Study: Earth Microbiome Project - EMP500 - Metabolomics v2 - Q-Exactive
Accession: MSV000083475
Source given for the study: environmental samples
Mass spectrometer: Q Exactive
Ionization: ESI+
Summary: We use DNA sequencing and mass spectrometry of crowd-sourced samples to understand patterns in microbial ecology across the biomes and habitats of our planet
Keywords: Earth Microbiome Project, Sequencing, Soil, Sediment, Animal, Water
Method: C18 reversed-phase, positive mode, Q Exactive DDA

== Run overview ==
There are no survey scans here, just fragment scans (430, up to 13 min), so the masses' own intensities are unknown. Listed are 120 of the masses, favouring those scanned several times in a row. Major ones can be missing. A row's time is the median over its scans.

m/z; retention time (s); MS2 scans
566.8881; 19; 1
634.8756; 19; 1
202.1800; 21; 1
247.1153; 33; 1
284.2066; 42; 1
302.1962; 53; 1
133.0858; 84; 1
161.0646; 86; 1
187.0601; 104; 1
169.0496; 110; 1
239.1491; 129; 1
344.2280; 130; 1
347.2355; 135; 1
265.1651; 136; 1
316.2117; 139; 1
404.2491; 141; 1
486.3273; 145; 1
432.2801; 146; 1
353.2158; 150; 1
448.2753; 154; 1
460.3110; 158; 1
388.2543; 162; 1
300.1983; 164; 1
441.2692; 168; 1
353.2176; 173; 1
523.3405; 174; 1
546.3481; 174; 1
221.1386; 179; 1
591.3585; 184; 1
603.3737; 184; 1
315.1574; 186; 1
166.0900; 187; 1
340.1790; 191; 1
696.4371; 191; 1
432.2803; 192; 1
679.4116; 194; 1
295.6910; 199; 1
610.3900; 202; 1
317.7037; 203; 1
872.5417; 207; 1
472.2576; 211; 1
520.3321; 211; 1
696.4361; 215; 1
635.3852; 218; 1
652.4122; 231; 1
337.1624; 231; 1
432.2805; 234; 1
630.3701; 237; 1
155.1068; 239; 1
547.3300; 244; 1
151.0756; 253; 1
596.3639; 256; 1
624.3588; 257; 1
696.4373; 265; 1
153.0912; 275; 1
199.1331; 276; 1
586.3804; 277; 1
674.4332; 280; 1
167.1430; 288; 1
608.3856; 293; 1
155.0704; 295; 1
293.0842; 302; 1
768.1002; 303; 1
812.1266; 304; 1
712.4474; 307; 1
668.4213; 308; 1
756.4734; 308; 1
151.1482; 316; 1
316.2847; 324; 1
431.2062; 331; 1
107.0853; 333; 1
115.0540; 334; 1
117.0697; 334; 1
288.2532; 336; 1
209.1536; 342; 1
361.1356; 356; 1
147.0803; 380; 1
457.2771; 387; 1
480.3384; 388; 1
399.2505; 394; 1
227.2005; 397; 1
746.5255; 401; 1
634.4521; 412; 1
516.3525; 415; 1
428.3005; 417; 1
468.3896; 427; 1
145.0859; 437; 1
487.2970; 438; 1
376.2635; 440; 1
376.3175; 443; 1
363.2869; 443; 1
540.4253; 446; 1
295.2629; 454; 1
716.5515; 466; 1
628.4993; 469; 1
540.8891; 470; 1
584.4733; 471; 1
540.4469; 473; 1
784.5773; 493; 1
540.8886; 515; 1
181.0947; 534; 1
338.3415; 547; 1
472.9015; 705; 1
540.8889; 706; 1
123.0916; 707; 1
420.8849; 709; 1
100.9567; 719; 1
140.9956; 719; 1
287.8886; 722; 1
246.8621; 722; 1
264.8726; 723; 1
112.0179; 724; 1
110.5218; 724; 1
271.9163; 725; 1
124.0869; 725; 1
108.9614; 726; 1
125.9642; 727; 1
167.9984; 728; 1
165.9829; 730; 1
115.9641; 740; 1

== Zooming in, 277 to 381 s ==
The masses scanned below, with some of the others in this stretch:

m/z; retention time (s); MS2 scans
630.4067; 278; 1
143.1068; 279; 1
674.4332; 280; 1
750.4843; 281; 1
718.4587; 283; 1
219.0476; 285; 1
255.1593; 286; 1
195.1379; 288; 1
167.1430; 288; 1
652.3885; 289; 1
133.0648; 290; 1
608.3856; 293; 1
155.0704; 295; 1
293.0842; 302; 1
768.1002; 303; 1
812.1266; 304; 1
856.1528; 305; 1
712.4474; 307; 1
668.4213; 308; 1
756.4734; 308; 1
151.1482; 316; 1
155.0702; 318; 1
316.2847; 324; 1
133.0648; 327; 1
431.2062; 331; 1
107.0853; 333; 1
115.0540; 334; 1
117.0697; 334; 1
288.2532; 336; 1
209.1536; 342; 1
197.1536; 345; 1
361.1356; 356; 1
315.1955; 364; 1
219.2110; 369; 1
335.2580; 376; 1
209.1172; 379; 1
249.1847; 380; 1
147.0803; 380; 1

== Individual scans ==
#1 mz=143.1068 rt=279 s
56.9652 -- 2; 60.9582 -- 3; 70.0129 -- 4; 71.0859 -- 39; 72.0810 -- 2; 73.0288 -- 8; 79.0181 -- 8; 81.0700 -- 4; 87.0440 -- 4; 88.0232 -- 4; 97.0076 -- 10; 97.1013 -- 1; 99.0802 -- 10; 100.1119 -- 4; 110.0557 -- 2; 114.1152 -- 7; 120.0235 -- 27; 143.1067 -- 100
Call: Composition C8H15O2+; not identified further. Confidence 0.99.
Chance of each structure for C8H16O3 [M+H-H2O]+:
2-hydroxyethyl hexanoate, CCCCCC(=O)OCCO 21%
other 79%

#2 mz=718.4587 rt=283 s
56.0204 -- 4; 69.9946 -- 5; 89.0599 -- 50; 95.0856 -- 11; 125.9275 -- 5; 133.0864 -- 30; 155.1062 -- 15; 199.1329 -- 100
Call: Assigned product ions: 199.1329 C11H19O3+, 155.1062 C9H15O2+, 95.0856 C7H11+, 89.0599 C4H9O2+. C33H68NO15+; most likely C33H64O15 as [M+NH4]+. No structure assigned. Confidence 0.71.

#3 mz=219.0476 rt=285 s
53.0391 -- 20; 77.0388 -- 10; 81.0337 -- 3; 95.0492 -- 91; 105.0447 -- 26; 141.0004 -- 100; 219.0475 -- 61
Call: Peaks explained: 141.0004 C6H5O2S+, 95.0492 C6H7O+. Neutral formula C12H10O2S ([M+H]+); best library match Diphenylsulfone, SMILES O=S(=O)(c1ccccc1)c1ccccc1. A positional isomer or stereoisomer could give the same spectrum.

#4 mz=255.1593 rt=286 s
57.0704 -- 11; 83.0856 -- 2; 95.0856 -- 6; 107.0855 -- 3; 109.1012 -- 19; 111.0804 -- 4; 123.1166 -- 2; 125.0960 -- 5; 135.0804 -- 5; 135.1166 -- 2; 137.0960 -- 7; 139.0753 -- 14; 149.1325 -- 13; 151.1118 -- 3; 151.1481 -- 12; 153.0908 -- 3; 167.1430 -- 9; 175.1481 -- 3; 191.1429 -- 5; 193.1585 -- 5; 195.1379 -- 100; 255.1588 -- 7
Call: Composition C14H23O4+; not identified further. Confidence 0.99.

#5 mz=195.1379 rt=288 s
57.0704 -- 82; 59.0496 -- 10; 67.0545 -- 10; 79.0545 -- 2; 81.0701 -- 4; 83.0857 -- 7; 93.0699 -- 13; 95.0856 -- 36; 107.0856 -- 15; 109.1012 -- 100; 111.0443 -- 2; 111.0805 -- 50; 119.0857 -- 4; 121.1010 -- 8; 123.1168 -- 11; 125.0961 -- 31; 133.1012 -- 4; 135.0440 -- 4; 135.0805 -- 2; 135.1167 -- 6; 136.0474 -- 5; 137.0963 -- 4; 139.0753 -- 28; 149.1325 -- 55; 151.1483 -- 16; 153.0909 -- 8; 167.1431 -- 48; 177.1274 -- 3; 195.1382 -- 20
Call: Fragment formulas: 167.1431 C11H19O+, 149.1325 C11H17+, 111.0805 C7H11O+, 109.1012 C8H13+, 95.0856 C7H11+, 57.0704 C4H9+. Composition C12H19O2+; not identified further. Confidence 1.00.

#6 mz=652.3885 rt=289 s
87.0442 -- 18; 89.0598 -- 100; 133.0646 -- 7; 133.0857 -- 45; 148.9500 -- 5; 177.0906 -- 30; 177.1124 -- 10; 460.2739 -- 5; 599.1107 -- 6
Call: Fragments with one fitting formula: 89.0598 C4H9O2+, 87.0442 C4H7O2+. Possible markers: 89.0598 (polyethylene glycol unit). Ranked ion formulas (unconfirmed): C31H58NO13+, score 0.23. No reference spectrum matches.

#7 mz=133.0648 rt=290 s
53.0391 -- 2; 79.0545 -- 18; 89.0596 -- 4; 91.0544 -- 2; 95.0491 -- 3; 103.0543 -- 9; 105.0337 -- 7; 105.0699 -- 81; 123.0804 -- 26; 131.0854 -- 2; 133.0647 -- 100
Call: Composition C9H9O+; not identified further. Confidence 1.00. Likely class: Benzene and substituted derivatives.

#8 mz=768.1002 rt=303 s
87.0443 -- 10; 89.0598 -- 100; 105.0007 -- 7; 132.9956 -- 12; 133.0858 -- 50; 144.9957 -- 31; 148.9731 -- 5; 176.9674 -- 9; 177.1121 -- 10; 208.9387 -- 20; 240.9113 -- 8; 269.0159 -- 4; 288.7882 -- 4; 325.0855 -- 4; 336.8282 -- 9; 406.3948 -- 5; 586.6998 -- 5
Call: Fragments with one fitting formula: 89.0598 C4H9O2+, 87.0443 C4H7O2+. Possible markers: 89.0598 (polyethylene glycol unit). No confident formula. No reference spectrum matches.

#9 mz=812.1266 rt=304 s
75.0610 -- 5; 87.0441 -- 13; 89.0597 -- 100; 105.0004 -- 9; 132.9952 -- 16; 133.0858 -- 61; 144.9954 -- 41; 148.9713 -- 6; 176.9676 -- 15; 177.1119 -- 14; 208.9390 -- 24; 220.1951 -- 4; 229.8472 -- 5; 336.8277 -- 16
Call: Fragments with one fitting formula: 89.0597 C4H9O2+, 87.0441 C4H7O2+. Possible markers: 89.0597 (polyethylene glycol unit). No confident formula. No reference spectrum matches.

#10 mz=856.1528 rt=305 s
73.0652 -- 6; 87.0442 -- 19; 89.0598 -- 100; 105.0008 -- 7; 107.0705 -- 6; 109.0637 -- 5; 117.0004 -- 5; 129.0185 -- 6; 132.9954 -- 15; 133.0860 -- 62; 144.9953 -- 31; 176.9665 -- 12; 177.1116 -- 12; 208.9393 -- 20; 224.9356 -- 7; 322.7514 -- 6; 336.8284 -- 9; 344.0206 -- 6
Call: Fragments with one fitting formula: 129.0185 C5H5O4+, 107.0705 C4H11O3+, 89.0598 C4H9O2+, 87.0442 C4H7O2+, 73.0652 C4H9O+. Possible markers: 89.0598 (polyethylene glycol unit). No confident formula. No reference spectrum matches.

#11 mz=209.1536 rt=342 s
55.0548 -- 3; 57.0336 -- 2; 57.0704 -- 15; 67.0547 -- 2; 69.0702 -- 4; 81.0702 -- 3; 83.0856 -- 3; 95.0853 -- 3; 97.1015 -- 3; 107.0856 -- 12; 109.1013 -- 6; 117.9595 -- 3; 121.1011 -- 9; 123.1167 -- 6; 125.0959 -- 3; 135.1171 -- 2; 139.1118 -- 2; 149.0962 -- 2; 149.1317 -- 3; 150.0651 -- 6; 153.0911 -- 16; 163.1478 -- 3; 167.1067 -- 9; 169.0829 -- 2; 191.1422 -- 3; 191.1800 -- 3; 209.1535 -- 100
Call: Composition C13H21O2+; not identified further. Confidence 0.99.

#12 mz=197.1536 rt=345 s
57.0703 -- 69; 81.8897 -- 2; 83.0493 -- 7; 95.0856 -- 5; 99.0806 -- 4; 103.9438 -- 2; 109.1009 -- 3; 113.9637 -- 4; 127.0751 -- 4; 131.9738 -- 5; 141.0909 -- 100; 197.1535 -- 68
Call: Fragment formulas: 141.0909 C8H13O2+, 127.0751 C7H11O2+, 95.0856 C7H11+, 83.0493 C5H7O+, 57.0703 C4H9+. Composition C12H21O2+; not identified further. Confidence 1.00.

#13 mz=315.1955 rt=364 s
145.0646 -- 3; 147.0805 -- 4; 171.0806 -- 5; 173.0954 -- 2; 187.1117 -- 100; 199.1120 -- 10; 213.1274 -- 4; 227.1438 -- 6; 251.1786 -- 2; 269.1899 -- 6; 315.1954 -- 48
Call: Level 2: 1,4a-dimethyl-9-oxo-7-propan-2-yl-3,4,10,10a-tetrahydro-2H-phenanthrene-1-carboxylic acid | C20H26O3 | [M+H]+ | CC(C)c1ccc2c(c1)C(=O)CC1C(C)(C(=O)O)CCCC21C

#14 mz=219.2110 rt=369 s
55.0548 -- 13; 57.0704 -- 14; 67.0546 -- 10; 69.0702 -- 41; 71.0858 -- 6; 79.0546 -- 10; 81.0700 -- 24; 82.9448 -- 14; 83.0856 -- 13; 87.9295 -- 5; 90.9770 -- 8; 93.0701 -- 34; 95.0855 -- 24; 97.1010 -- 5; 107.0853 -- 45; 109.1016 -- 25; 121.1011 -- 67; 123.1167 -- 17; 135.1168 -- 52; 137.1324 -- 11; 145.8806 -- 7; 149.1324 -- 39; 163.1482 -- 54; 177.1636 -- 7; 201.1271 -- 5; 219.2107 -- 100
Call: Composition C16H27+; not identified further. Confidence 1.00.

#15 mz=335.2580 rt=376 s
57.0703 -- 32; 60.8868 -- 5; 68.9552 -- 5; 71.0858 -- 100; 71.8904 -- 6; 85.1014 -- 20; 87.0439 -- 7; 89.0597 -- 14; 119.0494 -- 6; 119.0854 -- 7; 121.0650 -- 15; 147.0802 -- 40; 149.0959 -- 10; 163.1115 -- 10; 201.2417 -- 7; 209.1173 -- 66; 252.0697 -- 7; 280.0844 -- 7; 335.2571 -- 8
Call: Composition C21H35O3+; not identified further. Confidence 0.95.

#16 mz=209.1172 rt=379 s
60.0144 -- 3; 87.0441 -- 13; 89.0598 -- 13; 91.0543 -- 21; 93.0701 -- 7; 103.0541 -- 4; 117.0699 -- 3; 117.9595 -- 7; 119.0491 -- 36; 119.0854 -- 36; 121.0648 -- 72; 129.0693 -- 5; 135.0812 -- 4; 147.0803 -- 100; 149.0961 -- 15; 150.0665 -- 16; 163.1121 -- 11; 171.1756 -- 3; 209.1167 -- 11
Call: Composition C12H17O3+; not identified further. Confidence 0.99.

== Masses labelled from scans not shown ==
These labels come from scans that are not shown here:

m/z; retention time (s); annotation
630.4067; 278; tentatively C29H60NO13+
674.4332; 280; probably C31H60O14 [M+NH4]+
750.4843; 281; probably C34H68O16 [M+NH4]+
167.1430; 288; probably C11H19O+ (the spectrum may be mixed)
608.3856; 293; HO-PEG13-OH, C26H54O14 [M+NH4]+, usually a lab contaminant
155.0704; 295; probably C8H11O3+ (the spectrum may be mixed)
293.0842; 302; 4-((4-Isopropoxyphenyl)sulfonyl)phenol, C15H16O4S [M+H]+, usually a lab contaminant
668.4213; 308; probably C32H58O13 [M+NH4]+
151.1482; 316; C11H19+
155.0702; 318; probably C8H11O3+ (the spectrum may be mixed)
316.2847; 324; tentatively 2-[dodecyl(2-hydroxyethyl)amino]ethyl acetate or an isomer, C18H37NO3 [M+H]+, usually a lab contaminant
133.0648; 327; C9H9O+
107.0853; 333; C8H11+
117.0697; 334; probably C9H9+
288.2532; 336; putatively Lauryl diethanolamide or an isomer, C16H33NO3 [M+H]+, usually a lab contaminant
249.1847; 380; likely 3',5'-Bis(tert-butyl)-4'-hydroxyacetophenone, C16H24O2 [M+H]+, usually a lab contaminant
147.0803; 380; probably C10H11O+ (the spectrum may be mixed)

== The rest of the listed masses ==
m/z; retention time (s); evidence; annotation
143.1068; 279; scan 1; C8H15O2+
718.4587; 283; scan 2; probably C33H64O15 [M+NH4]+
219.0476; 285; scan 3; putatively Diphenylsulfone, C12H10O2S [M+H]+, usually a lab contaminant
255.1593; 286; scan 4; C14H23O4+
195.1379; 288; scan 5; C12H19O2+
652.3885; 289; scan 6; unknown
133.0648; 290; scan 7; C9H9O+
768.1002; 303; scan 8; unknown
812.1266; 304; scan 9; unknown
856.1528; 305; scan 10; unknown
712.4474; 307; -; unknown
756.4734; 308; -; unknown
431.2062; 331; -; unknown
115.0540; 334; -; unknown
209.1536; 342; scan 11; C13H21O2+
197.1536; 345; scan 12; C12H21O2+
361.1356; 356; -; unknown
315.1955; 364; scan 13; putatively 1,4a-dimethyl-9-oxo-7-propan-2-yl-3,4,10,10a-tetrahydro-2H-phenanthrene-1-carboxylic acid, C20H26O3 [M+H]+
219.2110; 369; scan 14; C16H27+
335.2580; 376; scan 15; C21H35O3+
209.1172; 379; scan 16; C12H17O3+